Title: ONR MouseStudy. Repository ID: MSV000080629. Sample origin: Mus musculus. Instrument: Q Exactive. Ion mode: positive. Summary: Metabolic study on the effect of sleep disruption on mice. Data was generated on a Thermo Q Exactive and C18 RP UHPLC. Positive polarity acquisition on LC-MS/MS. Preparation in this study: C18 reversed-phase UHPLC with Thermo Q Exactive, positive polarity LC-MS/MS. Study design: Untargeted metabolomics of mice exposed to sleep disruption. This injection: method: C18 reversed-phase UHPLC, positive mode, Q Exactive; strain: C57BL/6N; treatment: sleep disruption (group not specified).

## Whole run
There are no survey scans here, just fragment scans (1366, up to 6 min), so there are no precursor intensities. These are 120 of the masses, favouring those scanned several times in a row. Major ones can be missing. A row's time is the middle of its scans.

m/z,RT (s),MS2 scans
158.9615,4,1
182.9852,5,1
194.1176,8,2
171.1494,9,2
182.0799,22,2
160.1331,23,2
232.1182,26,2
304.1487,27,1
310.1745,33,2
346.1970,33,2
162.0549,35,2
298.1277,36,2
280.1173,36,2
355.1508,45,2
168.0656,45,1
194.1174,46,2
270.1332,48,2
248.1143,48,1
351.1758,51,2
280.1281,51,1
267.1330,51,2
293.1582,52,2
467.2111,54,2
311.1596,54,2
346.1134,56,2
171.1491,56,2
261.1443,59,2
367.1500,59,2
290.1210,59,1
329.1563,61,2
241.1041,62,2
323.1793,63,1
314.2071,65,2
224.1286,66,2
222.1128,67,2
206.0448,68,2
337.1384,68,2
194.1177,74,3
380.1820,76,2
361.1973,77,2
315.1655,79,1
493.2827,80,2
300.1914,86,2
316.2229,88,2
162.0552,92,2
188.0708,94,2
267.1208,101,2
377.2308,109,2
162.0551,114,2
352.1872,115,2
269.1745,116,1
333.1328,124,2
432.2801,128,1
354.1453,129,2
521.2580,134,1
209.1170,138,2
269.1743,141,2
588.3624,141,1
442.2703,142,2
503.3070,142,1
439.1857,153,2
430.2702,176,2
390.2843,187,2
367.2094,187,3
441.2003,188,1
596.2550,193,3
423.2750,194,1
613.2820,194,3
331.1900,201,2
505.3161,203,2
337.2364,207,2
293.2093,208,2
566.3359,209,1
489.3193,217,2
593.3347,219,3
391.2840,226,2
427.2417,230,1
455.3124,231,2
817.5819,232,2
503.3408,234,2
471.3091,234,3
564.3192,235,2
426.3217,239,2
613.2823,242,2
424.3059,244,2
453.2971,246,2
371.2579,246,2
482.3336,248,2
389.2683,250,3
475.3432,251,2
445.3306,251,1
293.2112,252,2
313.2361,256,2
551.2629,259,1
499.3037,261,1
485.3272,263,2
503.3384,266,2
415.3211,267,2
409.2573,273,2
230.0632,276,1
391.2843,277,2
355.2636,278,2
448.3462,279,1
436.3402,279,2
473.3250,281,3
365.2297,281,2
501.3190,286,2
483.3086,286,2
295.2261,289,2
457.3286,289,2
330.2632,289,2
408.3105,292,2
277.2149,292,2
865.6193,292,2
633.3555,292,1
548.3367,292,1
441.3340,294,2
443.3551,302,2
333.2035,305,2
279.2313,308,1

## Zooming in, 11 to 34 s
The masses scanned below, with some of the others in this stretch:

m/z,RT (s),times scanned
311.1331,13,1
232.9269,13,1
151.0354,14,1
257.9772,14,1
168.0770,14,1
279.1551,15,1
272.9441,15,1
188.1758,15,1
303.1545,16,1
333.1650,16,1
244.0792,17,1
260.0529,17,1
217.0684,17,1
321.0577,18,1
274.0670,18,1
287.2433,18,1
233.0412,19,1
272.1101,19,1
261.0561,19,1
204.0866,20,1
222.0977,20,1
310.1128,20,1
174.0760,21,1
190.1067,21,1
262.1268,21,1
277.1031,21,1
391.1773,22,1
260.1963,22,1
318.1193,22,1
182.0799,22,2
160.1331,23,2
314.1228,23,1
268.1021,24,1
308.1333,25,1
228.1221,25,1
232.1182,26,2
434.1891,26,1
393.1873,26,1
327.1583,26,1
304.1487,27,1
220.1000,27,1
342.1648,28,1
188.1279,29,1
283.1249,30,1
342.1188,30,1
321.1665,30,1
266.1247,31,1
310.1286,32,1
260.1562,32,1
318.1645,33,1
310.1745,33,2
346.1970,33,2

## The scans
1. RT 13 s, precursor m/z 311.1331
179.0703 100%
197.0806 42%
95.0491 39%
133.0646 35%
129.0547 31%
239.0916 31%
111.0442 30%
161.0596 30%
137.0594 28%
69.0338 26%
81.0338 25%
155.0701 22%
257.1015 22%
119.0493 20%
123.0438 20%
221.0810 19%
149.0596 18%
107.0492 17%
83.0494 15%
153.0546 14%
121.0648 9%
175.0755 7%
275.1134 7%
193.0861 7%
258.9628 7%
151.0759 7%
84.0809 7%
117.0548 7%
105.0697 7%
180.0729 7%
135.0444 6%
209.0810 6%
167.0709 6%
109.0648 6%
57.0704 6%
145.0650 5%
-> Ion C12H23O9+, likely [M+H]+ of C12H22O9; structure open. Estimated probability 0.95.
Peak assignments:
m/z 57.0704 C4H9+
m/z 69.0338 C4H5O+
m/z 81.0338 C5H5O+
m/z 83.0494 C5H7O+
m/z 95.0491 C6H7O+
m/z 105.0697 C8H9+
m/z 107.0492 C7H7O+
m/z 109.0648 C7H9O+
m/z 111.0442 C6H7O2+
m/z 117.0548 C5H9O3+
m/z 119.0493 C8H7O+
m/z 121.0648 C8H9O+
m/z 123.0438 C7H7O2+
m/z 129.0547 C6H9O3+
m/z 133.0646 C9H9O+
m/z 135.0444 C8H7O2+
m/z 137.0594 C8H9O2+
m/z 145.0650 C10H9O+
m/z 149.0596 C9H9O2+
m/z 151.0759 C9H11O2+
m/z 153.0546 C8H9O3+
m/z 155.0701 C8H11O3+
m/z 161.0596 C10H9O2+
m/z 167.0709 C9H11O3+
m/z 175.0755 C11H11O2+
m/z 179.0703 C10H11O3+
m/z 193.0861 C11H13O3+
m/z 197.0806 C10H13O4+
m/z 209.0810 C11H13O4+
m/z 221.0810 C12H13O4+
m/z 239.0916 C12H15O5+
m/z 257.1015 C12H17O6+ loss of 3 H2O
m/z 275.1134 C12H19O7+ loss of 2 H2O

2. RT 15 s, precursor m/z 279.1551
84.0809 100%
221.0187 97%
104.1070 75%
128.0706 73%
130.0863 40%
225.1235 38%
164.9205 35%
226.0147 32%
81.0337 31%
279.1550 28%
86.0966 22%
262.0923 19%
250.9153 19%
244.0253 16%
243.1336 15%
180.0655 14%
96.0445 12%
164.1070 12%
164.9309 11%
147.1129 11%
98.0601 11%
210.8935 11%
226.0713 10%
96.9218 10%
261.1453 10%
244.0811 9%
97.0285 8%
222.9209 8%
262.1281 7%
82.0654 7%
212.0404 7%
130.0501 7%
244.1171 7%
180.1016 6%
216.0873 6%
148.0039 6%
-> Ion C11H23N2O6+, likely [M+H]+ of C11H22N2O6; structure open. Estimated probability 0.93.
Peak assignments:
m/z 81.0337 C5H5O+
m/z 82.0654 C5H8N+
m/z 84.0809 C5H10N+
m/z 86.0966 C5H12N+
m/z 96.0445 C5H6NO+
m/z 97.0285 C5H5O2+
m/z 98.0601 C5H8NO+
m/z 104.1070 C5H14NO+
m/z 128.0706 C6H10NO2+
m/z 130.0501 C5H8NO3+
m/z 130.0863 C6H12NO2+
m/z 147.1129 C6H15N2O2+
m/z 164.1070 C10H14NO+
m/z 180.0655 C9H10NO3+
m/z 180.1016 C10H14NO2+
m/z 216.0873 C9H14NO5+
m/z 225.1235 C11H17N2O3+ loss of 3 H2O
m/z 243.1336 C11H19N2O4+ loss of 2 H2O
m/z 244.1171 C11H18NO5+ loss of H2O + NH3
m/z 261.1453 C11H21N2O5+ loss of H2O
m/z 262.1281 C11H20NO6+ loss of NH3
m/z 279.1550 C11H23N2O6+ (precursor)
Possible structures for C11H22N2O6 [M+H]+ (probability):
NC(CCCCNCC(=O)C(O)C(O)CO)C(=O)O (40%)
NC(CCCCNCC1(O)OCC(O)C1O)C(=O)O (23%)
other (37%)

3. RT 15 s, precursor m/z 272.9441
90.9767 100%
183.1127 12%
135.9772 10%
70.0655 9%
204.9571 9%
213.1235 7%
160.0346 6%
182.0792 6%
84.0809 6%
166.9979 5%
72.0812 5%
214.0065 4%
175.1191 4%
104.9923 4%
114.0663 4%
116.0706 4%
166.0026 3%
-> By mass alone: 70.0655 C4H8N+.

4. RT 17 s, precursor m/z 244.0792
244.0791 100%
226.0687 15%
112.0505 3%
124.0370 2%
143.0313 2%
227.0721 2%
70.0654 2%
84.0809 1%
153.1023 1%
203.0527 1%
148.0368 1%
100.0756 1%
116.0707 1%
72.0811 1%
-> Tentatively N-acetylglucosamine, CC(=O)NC1C(O)OC(CO)C(O)C1O or a related isomer (C8H15NO6, [M+Na]+). Estimated probability 0.55.
Peak assignments:
m/z 70.0654 C4H8N+
m/z 84.0809 C5H10N+
m/z 100.0756 C5H10NO+
m/z 116.0707 C5H10NO2+
m/z 124.0370 C4H7NNaO2+
m/z 143.0313 C4H8NaO4+
m/z 203.0527 C6H12NaO6+ loss of C2H3N
m/z 226.0687 C8H13NNaO5+ loss of H2O
m/z 244.0791 C8H15NNaO6+ (precursor)
Possible structures for C8H15NO6 [M+Na]+ (probability):
N-acetylglucosamine, CC(=O)NC1C(O)OC(CO)C(O)C1O (36%)
N-Acetyl-D-Mannosamine, CC(=O)NC(C=O)C(O)C(O)C(O)CO (12%)
other (52%)

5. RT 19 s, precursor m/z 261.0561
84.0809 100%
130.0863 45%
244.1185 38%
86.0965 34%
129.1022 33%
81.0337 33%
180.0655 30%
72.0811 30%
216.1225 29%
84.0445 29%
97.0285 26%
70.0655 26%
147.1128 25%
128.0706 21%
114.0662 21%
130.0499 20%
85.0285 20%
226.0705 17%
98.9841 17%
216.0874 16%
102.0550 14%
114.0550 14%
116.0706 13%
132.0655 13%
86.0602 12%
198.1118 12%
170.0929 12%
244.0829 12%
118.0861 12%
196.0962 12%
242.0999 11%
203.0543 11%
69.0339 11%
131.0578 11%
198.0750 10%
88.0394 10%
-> By mass alone: 97.0285 C5H5O2+, 85.0285 C4H5O2+, 81.0337 C5H5O+, 72.0811 C4H10N+, 70.0655 C4H8N+, 69.0339 C4H5O+. Possible markers: 70.0655 (proline immonium).

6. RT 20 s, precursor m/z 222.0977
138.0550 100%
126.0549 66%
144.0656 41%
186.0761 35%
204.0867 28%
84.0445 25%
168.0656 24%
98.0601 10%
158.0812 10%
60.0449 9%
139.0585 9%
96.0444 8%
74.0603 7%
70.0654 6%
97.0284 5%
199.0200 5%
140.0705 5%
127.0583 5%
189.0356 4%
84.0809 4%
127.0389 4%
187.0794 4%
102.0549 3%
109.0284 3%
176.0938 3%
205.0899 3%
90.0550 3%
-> Appears at about the same time as scan 4, and together they fit one molecule, C8H15NO6, as [M+Na]+ there and [M+H]+ here. That would make the ion C8H16NO6+.
Peak assignments:
m/z 60.0449 C2H6NO+
m/z 70.0654 C4H8N+
m/z 74.0603 C3H8NO+
m/z 84.0445 C4H6NO+
m/z 84.0809 C5H10N+
m/z 96.0444 C5H6NO+
m/z 97.0284 C5H5O2+
m/z 98.0601 C5H8NO+
m/z 126.0549 C6H8NO2+
m/z 138.0550 C7H8NO2+
m/z 140.0705 C7H10NO2+
m/z 144.0656 C6H10NO3+ loss of C2H6O3
m/z 158.0812 C7H12NO3+ loss of CH2O2 + H2O
m/z 168.0656 C8H10NO3+ loss of 3 H2O
m/z 186.0761 C8H12NO4+ loss of 2 H2O
m/z 204.0867 C8H14NO5+ loss of H2O
Possible structures for C8H15NO6 [M+H]+ (probability):
N-Acetyl-D-Mannosamine, CC(=O)NC(C=O)C(O)C(O)C(O)CO (11%)
N-acetylglucosamine, CC(=O)NC1C(O)OC(CO)C(O)C1O (10%)
CN(C=O)C1C(O)OC(CO)C(O)C1O (4%)
other (75%)

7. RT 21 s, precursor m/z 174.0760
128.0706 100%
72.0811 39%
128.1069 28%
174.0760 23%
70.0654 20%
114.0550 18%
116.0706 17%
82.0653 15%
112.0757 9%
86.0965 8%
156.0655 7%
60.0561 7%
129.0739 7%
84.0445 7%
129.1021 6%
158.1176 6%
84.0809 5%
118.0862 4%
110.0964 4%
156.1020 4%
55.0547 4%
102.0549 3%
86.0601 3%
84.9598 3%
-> The ion is C7H12NO4+. Estimated probability 1.00.
Peak assignments:
m/z 70.0654 C4H8N+
m/z 72.0811 C4H10N+
m/z 82.0653 C5H8N+ loss of C2H4O4
m/z 84.0445 C4H6NO+ loss of C3H6O3
m/z 84.0809 C5H10N+ loss of C2H2O4
m/z 86.0965 C5H12N+ loss of C2O4
m/z 112.0757 C6H10NO+ loss of CH2O3
m/z 114.0550 C5H8NO2+ loss of C2H4O2
m/z 116.0706 C5H10NO2+ loss of C2H2O2
m/z 128.0706 C6H10NO2+ loss of CH2O2
m/z 156.0655 C7H10NO3+ loss of H2O
m/z 174.0760 C7H12NO4+ (precursor)

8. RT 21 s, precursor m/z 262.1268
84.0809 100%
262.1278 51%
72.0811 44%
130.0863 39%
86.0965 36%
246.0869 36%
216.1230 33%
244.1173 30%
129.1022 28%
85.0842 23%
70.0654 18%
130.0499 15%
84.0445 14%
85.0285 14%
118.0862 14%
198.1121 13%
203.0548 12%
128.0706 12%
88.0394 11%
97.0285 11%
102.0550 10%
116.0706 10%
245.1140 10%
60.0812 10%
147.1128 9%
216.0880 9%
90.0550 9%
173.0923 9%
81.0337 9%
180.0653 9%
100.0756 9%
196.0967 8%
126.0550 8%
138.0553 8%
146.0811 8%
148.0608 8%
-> The ion is C11H20NO6+. Estimated probability 0.99.
Peak assignments:
m/z 60.0812 C3H10N+
m/z 70.0654 C4H8N+
m/z 72.0811 C4H10N+
m/z 81.0337 C5H5O+
m/z 84.0445 C4H6NO+
m/z 84.0809 C5H10N+
m/z 85.0285 C4H5O2+
m/z 86.0965 C5H12N+
m/z 88.0394 C3H6NO2+
m/z 90.0550 C3H8NO2+
m/z 97.0285 C5H5O2+
m/z 100.0756 C5H10NO+
m/z 102.0550 C4H8NO2+
m/z 116.0706 C5H10NO2+
m/z 118.0862 C5H12NO2+
m/z 126.0550 C6H8NO2+
m/z 128.0706 C6H10NO2+
m/z 130.0499 C5H8NO3+
m/z 130.0863 C6H12NO2+
m/z 138.0553 C7H8NO2+
m/z 146.0811 C6H12NO3+
m/z 148.0608 C5H10NO4+
m/z 180.0653 C9H10NO3+
m/z 196.0967 C10H14NO3+
m/z 198.1121 C10H16NO3+ loss of CH2O2 + H2O
m/z 203.0548 C8H11O6+ loss of C3H9N
m/z 216.1230 C10H18NO4+ loss of CH2O2
m/z 244.1173 C11H18NO5+ loss of H2O
m/z 262.1278 C11H20NO6+ (precursor)
Possible structures for C11H21NO7 [M+H-H2O]+ (probability):
CC(C)C(N)C(=O)OCC(=O)C(O)C(O)C(O)CO (16%)
CC(C)C(NCC(=O)C(O)C(O)C(O)CO)C(=O)O (6%)
CC(C)C(N)C(=O)OCC1(O)OC(CO)C(O)C1O (3%)
other (75%)

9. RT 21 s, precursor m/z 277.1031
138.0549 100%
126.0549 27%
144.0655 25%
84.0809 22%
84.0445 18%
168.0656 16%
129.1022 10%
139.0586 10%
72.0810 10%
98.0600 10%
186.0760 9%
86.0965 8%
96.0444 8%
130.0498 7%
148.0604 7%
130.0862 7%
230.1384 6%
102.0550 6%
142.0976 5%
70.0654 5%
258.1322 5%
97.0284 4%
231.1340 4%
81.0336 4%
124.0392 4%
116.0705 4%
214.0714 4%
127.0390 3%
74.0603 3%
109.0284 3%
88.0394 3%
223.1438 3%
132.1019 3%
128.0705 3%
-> Ion C10H17N2O7+, likely [M+H]+ of C10H16N2O7; structure open. Estimated probability 0.97.
Peak assignments:
m/z 70.0654 C4H8N+
m/z 72.0810 C4H10N+
m/z 84.0445 C4H6NO+
m/z 84.0809 C5H10N+
m/z 86.0965 C5H12N+
m/z 96.0444 C5H6NO+
m/z 97.0284 C5H5O2+
m/z 98.0600 C5H8NO+
m/z 102.0550 C4H8NO2+
m/z 126.0549 C6H8NO2+
m/z 129.1022 C6H13N2O+
m/z 130.0498 C5H8NO3+
m/z 130.0862 C6H12NO2+
m/z 138.0549 C7H8NO2+
m/z 144.0655 C6H10NO3+
m/z 148.0604 C5H10NO4+
m/z 168.0656 C8H10NO3+
m/z 186.0760 C8H12NO4+ loss of C2H5NO3
Possible structures for C10H16N2O7 [M+H]+ (probability):
.gamma.-Glutamyl-L-glutamic Acid, NC(CCC(=O)NC(CCC(=O)O)C(=O)O)C(=O)O (10%)
Glu-glu, NC(CCC(=O)O)C(=O)NC(CCC(=O)O)C(=O)O (3%)
other (87%)

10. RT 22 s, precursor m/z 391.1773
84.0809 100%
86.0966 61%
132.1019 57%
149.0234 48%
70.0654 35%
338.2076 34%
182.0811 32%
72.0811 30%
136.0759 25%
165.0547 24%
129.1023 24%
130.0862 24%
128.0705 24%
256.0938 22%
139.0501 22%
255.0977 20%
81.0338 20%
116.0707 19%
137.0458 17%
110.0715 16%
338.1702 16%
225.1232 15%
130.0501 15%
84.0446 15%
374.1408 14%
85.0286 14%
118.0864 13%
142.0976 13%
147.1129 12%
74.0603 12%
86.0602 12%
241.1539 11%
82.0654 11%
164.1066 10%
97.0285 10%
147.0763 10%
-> By mass alone: 147.1129 C6H15N2O2+, 147.0763 C5H11N2O3+, 139.0501 C6H7N2O2+, 136.0759 C8H10NO+, 132.1019 C6H14NO2+, 130.0501 C5H8NO3+, 129.1023 C6H13N2O+, 118.0864 C5H12NO2+, 116.0707 C5H10NO2+, 97.0285 C5H5O2+, 86.0966 C5H12N+, 86.0602 C4H8NO+, 85.0286 C4H5O2+, 84.0809 C5H10N+, 84.0446 C4H6NO+, 82.0654 C5H8N+, 81.0338 C5H5O+, 74.0603 C3H8NO+, 72.0811 C4H10N+, 70.0654 C4H8N+. Possible markers: 136.0759 (tyrosine immonium), 86.0966 (leucine or isoleucine immonium), 84.0809 (lysine or pipecolate immonium).

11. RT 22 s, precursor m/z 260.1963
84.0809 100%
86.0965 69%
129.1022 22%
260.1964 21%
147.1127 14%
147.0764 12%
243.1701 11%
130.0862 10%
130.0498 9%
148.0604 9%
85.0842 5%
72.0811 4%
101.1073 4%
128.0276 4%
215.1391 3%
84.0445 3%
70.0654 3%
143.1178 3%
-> Ion C12H26N3O3+, likely [M+H]+ of C12H25N3O3; structure open. Estimated probability 0.96.
Peak assignments:
m/z 72.0811 C4H10N+
m/z 84.0809 C5H10N+
m/z 86.0965 C5H12N+
m/z 101.1073 C5H13N2+
m/z 129.1022 C6H13N2O+
m/z 130.0498 C5H8NO3+
m/z 130.0862 C6H12NO2+
m/z 147.0764 C5H11N2O3+
m/z 147.1127 C6H15N2O2+
m/z 243.1701 C12H23N2O3+ loss of NH3
m/z 260.1964 C12H26N3O3+ (precursor)
Possible structures for C12H25N3O3 [M+H]+ (probability):
isoleucyl-lysine, CCC(C)C(N)C(=O)NC(CCCCN)C(=O)O (17%)
leucyllysine, CC(C)CC(N)C(=O)NC(CCCCN)C(=O)O (10%)
H-Lys-Leu-OH, CC(C)CC(NC(=O)C(N)CCCCN)C(=O)O (4%)
Lysyl-Isoleucine, CCC(C)C(NC(=O)C(N)CCCCN)C(=O)O (4%)
other (65%)

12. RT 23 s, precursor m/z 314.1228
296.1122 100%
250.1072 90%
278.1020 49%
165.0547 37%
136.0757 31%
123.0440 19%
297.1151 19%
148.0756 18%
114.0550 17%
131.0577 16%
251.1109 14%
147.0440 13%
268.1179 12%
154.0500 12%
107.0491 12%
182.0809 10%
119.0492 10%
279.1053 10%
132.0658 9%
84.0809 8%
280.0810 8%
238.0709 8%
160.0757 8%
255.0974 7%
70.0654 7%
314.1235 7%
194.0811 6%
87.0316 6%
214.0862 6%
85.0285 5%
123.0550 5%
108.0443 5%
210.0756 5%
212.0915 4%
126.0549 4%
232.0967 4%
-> Ion C14H20NO7+, likely [M+H]+ of C14H19NO7; structure open. Estimated probability 0.99. Class: Carboxylic acids and derivatives.
Peak assignments:
m/z 70.0654 C4H8N+
m/z 84.0809 C5H10N+
m/z 85.0285 C4H5O2+
m/z 107.0491 C7H7O+
m/z 108.0443 C6H6NO+
m/z 114.0550 C5H8NO2+
m/z 119.0492 C8H7O+
m/z 123.0440 C7H7O2+
m/z 126.0549 C6H8NO2+
m/z 132.0658 C5H10NO3+
m/z 136.0757 C8H10NO+
m/z 147.0440 C9H7O2+
m/z 148.0756 C9H10NO+
m/z 154.0500 C7H8NO3+
m/z 160.0757 C10H10NO+
m/z 165.0547 C9H9O3+
m/z 182.0809 C9H12NO3+
m/z 194.0811 C10H12NO3+
m/z 210.0756 C10H12NO4+
m/z 212.0915 C10H14NO4+
m/z 214.0862 C13H12NO2+
m/z 232.0967 C13H14NO3+
m/z 238.0709 C11H12NO5+ loss of C3H8O2
m/z 250.1072 C13H16NO4+ loss of CH2O2 + H2O
m/z 268.1179 C13H18NO5+ loss of CH2O2
m/z 278.1020 C14H16NO5+ loss of 2 H2O
m/z 280.0810 C13H14NO6+
m/z 296.1122 C14H18NO6+ loss of H2O
m/z 314.1235 C14H20NO7+ (precursor)
Possible structures for C14H19NO7 [M+H]+ (probability):
O=C(O)C(Cc1ccc(O)cc1)NCC1(O)OCC(O)C1O (in silico) (13%)
O=C(O)C(Cc1ccc(O)cc1)NCC(=O)C(O)C(O)CO (in silico) (6%)
other (81%)

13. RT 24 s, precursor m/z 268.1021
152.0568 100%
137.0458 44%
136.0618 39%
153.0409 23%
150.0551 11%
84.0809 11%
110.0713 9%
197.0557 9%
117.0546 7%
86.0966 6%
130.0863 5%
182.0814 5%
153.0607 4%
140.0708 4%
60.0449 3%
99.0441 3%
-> Ion C10H14N5O4+, likely [M+H]+ of C10H13N5O4; structure open. Estimated probability 0.97. Class: Purine nucleosides.
Peak assignments:
m/z 84.0809 C5H10N+
m/z 110.0713 C5H8N3+
m/z 117.0546 C5H9O3+
m/z 130.0863 C6H12NO2+
m/z 136.0618 C5H6N5+
m/z 137.0458 C5H5N4O+
m/z 150.0551 C8H8NO2+
m/z 152.0568 C5H6N5O+
m/z 153.0409 C5H5N4O2+
m/z 197.0557 C8H9N2O4+ loss of C2H5N3
Possible structures for C10H13N5O4 [M+H]+ (probability):
2'-Deoxyguanosine, N=c1nc(O)c2ncn(C3CC(O)C(CO)O3)c2[nH]1 (14%)
other (86%)

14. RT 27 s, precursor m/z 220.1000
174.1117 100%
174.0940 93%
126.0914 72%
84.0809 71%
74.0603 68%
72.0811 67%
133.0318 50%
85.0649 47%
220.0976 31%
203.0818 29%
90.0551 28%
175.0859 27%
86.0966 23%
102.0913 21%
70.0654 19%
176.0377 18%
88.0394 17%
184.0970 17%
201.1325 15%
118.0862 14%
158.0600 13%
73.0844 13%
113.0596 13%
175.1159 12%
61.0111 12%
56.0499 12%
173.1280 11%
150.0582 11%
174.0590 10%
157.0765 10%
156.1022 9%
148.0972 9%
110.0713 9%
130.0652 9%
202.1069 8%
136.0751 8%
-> Ion C9H18NO3S+, likely [M+H]+ of C9H17NO3S; structure open. Estimated probability 0.97.
Peak assignments:
m/z 56.0499 C3H6N+
m/z 61.0111 C2H5S+
m/z 70.0654 C4H8N+
m/z 72.0811 C4H10N+
m/z 74.0603 C3H8NO+
m/z 84.0809 C5H10N+
m/z 85.0649 C5H9O+
m/z 86.0966 C5H12N+
m/z 88.0394 C3H6NO2+
m/z 90.0551 C3H8NO2+
m/z 102.0913 C5H12NO+
m/z 113.0596 C6H9O2+
m/z 118.0862 C5H12NO2+
m/z 126.0914 C7H12NO+ loss of C2H6O2S
m/z 130.0652 C9H8N+
m/z 133.0318 C5H9O2S+ loss of C4H9NO
m/z 136.0751 C8H10NO+
m/z 148.0972 C6H14NO3+ loss of C3H4S
m/z 150.0582 C5H12NO2S+ loss of C4H6O
m/z 156.1022 C8H14NO2+ loss of CH4OS
m/z 174.0590 C7H12NO2S+ loss of C2H6O
m/z 174.0940 C8H16NOS+ loss of CH2O2
m/z 174.1117 C8H16NO3+ loss of CH2S
m/z 176.0377 C6H10NO3S+ loss of C3H8
m/z 184.0970 C9H14NO3+
m/z 220.0976 C9H18NO3S+ (precursor)

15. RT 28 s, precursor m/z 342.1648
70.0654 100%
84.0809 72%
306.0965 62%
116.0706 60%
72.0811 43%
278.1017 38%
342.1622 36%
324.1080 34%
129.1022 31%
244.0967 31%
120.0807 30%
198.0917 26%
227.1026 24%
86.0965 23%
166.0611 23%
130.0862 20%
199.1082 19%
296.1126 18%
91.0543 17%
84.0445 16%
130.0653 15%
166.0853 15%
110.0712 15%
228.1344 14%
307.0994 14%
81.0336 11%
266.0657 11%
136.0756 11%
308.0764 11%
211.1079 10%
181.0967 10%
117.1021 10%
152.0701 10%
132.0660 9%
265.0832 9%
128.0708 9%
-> Ion C15H24N3O6+, likely [M+H]+ of C15H23N3O6; structure open. Estimated probability 0.91.
Peak assignments:
m/z 70.0654 C4H8N+
m/z 72.0811 C4H10N+
m/z 81.0336 C5H5O+
m/z 84.0445 C4H6NO+
m/z 84.0809 C5H10N+
m/z 86.0965 C5H12N+
m/z 91.0543 C7H7+
m/z 110.0712 C5H8N3+
m/z 116.0706 C5H10NO2+
m/z 117.1021 C5H13N2O+
m/z 120.0807 C8H10N+
m/z 128.0708 C6H10NO2+
m/z 129.1022 C6H13N2O+
m/z 130.0653 C9H8N+
m/z 130.0862 C6H12NO2+
m/z 132.0660 C5H10NO3+
m/z 136.0756 C8H10NO+
m/z 152.0701 C8H10NO2+
m/z 166.0611 C7H8N3O2+
m/z 166.0853 C9H12NO2+
m/z 181.0967 C9H13N2O2+
m/z 198.0917 C13H12NO+
m/z 199.1082 C9H15N2O3+
m/z 211.1079 C10H15N2O3+
m/z 227.1026 C10H15N2O4+
m/z 228.1344 C10H18N3O3+
m/z 244.0967 C14H14NO3+
m/z 265.0832 C12H13N2O5+
m/z 278.1017 C14H16NO5+
m/z 296.1126 C14H18NO6+ loss of CH6N2
m/z 342.1622 C15H24N3O6+ (precursor)
Possible structures for C15H23N3O6 [M+H]+ (probability):
Glu-Pro-Pro, NC(CCC(=O)O)C(=O)N1CCCC1C(=O)N1CCCC1C(=O)O (10%)
other (90%)

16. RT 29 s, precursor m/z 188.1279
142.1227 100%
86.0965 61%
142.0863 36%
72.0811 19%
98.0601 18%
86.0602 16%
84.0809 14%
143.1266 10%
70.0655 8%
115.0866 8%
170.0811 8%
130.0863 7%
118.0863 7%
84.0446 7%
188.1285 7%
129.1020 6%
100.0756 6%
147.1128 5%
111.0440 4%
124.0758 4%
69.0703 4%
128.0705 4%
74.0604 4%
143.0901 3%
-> Ion C9H18NO3+, likely [M+H]+ of C9H17NO3; structure open. Estimated probability 0.95.
Peak assignments:
m/z 69.0703 C5H9+
m/z 70.0655 C4H8N+
m/z 72.0811 C4H10N+
m/z 84.0446 C4H6NO+
m/z 84.0809 C5H10N+
m/z 86.0602 C4H8NO+
m/z 86.0965 C5H12N+
m/z 98.0601 C5H8NO+ loss of C4H10O2
m/z 100.0756 C5H10NO+ loss of C4H8O2
m/z 111.0440 C6H7O2+
m/z 118.0863 C5H12NO2+ loss of C4H6O
m/z 124.0758 C7H10NO+
m/z 130.0863 C6H12NO2+ loss of C3H6O
m/z 142.0863 C7H12NO2+ loss of C2H6O
m/z 142.1227 C8H16NO+ loss of CH2O2
m/z 188.1285 C9H18NO3+ (precursor)
Possible structures for C9H17NO3 [M+H]+ (probability):
4-methyl-2-(propanoylamino)pentanoic acid, CCC(=O)NC(CC(C)C)C(=O)O (5%)
4-methyl-2-(2-oxopropylamino)pentanoic acid, CC(=O)CNC(CC(C)C)C(=O)O (5%)
3-methyl-2-(propanoylamino)pentanoic acid, CCC(=O)NC(C(=O)O)C(C)CC (in silico) (4%)
other (86%)

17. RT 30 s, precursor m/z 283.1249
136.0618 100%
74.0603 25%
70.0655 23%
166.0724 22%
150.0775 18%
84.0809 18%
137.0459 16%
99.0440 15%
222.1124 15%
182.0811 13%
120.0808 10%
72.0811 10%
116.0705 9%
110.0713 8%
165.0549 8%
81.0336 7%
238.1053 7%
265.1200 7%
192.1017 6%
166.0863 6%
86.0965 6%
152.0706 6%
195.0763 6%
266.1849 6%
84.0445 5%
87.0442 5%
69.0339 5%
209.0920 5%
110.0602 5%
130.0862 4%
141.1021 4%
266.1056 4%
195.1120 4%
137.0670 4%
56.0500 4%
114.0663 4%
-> Best ion formula, uncertain: C11H20N2NaO5+. This ion alone may not settle the call.

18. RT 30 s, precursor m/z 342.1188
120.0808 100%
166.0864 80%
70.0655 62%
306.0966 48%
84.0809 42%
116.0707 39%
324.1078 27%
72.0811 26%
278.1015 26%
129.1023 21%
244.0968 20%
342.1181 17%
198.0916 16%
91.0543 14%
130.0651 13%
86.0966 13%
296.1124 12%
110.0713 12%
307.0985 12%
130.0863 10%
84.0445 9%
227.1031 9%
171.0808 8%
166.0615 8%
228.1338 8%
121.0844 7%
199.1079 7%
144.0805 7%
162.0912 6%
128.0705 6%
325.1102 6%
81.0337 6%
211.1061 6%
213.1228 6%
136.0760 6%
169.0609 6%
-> Ion C15H20NO8+, likely [M+H]+ of C15H19NO8; structure open. Estimated probability 0.96.
Peak assignments:
m/z 70.0655 C4H8N+
m/z 72.0811 C4H10N+
m/z 81.0337 C5H5O+
m/z 84.0445 C4H6NO+
m/z 84.0809 C5H10N+
m/z 86.0966 C5H12N+
m/z 91.0543 C7H7+
m/z 116.0707 C5H10NO2+
m/z 120.0808 C8H10N+
m/z 128.0705 C6H10NO2+
m/z 130.0651 C9H8N+
m/z 130.0863 C6H12NO2+
m/z 136.0760 C8H10NO+
m/z 144.0805 C10H10N+
m/z 162.0912 C10H12NO+
m/z 166.0864 C9H12NO2+
m/z 171.0808 C12H11O+
m/z 198.0916 C13H12NO+
m/z 244.0968 C14H14NO3+
m/z 278.1015 C14H16NO5+ loss of CH2O2 + H2O
m/z 296.1124 C14H18NO6+ loss of CH2O2
m/z 306.0966 C15H16NO6+ loss of 2 H2O
m/z 324.1078 C15H18NO7+ loss of H2O
m/z 342.1181 C15H20NO8+ (precursor)
Possible structures for C15H19NO8 [M+H]+ (probability):
O=C(O)C(Cc1ccccc1)NC(=O)C1OC(O)C(O)C(O)C1O (in silico) (15%)
O=CC(O)C(O)C(O)C(O)C(=O)NC(Cc1ccccc1)C(=O)O (in silico) (3%)
other (82%)

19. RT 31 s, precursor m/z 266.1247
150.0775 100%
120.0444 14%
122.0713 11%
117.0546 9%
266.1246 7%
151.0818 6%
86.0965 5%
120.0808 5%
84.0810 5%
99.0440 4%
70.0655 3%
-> Ion C11H16N5O3+, likely [M+H]+ of C11H15N5O3; structure open. Estimated probability 0.96.
Peak assignments:
m/z 84.0810 C5H10N+
m/z 86.0965 C5H12N+
m/z 117.0546 C5H9O3+
m/z 120.0444 C7H6NO+
m/z 120.0808 C8H10N+
m/z 122.0713 C6H8N3+
m/z 150.0775 C6H8N5+
m/z 266.1246 C11H16N5O3+ (precursor)

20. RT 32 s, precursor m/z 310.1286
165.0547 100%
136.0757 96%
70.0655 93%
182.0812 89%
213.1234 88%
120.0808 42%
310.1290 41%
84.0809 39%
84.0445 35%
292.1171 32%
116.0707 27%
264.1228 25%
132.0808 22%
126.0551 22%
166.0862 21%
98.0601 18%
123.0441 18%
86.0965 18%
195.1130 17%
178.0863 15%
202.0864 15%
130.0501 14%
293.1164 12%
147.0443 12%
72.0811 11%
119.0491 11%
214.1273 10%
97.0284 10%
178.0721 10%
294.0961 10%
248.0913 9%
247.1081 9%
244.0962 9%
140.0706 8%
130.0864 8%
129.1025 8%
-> The ion is C15H20NO6+. Estimated probability 0.99.
Peak assignments:
m/z 70.0655 C4H8N+
m/z 72.0811 C4H10N+
m/z 84.0445 C4H6NO+
m/z 84.0809 C5H10N+
m/z 86.0965 C5H12N+
m/z 97.0284 C5H5O2+
m/z 98.0601 C5H8NO+
m/z 116.0707 C5H10NO2+
m/z 119.0491 C8H7O+
m/z 120.0808 C8H10N+
m/z 123.0441 C7H7O2+
m/z 126.0551 C6H8NO2+
m/z 130.0501 C5H8NO3+
m/z 130.0864 C6H12NO2+
m/z 132.0808 C9H10N+
m/z 136.0757 C8H10NO+
m/z 140.0706 C7H10NO2+
m/z 147.0443 C9H7O2+
m/z 165.0547 C9H9O3+
m/z 166.0862 C9H12NO2+
m/z 178.0863 C10H12NO2+
m/z 182.0812 C9H12NO3+
m/z 202.0864 C12H12NO2+
m/z 244.0962 C14H14NO3+
m/z 248.0913 C13H14NO4+ loss of C2H6O2
m/z 264.1228 C14H18NO4+ loss of CH2O2
m/z 292.1171 C15H18NO5+ loss of H2O
m/z 294.0961 C14H16NO6+ loss of CH4
m/z 310.1290 C15H20NO6+ (precursor)

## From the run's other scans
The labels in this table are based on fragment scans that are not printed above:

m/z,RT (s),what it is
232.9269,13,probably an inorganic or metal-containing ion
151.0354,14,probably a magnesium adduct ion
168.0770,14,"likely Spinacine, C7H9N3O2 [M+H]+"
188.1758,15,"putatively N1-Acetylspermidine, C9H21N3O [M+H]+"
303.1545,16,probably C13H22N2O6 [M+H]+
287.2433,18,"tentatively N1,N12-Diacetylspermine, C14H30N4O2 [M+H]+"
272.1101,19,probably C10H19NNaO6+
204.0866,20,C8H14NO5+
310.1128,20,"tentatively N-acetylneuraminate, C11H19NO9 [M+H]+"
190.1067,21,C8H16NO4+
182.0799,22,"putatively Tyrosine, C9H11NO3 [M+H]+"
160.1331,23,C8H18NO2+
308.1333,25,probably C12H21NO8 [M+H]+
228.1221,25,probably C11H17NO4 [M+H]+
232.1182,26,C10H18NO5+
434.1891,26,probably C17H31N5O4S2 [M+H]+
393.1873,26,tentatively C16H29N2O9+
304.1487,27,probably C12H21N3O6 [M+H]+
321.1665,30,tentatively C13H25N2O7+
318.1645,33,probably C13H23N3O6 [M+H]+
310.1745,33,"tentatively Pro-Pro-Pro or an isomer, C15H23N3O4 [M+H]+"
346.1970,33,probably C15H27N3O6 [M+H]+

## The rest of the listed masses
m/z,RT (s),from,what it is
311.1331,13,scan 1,probably C12H22O9 [M+H]+
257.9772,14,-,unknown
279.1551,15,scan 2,probably C11H22N2O6 [M+H]+
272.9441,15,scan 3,unknown
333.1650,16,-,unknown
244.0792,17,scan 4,"tentatively N-acetylglucosamine or an isomer, C8H15NO6 [M+Na]+"
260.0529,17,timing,probably [M+K]+ of the molecule that gives 244.0792 (tentatively N-acetylglucosamine or an isomer)
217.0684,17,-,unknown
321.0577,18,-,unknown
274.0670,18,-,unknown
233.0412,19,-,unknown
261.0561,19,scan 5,unknown
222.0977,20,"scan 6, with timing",probably [M+H]+ of the molecule that gives 244.0792 (tentatively N-acetylglucosamine or an isomer)
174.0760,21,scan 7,C7H12NO4+
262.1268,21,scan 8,C11H20NO6+
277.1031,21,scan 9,probably C10H16N2O7 [M+H]+
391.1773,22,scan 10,unknown
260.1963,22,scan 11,probably C12H25N3O3 [M+H]+
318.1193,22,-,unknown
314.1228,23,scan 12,probably C14H19NO7 [M+H]+
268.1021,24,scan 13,probably C10H13N5O4 [M+H]+
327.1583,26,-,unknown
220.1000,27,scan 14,probably C9H17NO3S [M+H]+
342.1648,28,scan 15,probably C15H23N3O6 [M+H]+
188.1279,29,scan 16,probably C9H17NO3 [M+H]+
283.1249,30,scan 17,tentatively C11H20N2NaO5+
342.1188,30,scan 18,probably C15H19NO8 [M+H]+
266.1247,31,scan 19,probably C11H15N5O3 [M+H]+
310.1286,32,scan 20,C15H20NO6+
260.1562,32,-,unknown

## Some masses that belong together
- At 17 s, 3 masses probably come from one molecule, tentatively N-acetylglucosamine or an isomer (C8H15NO6): 244.0792 [M+Na]+, 222.0977 [M+H]+ and 260.0529 [M+K]+.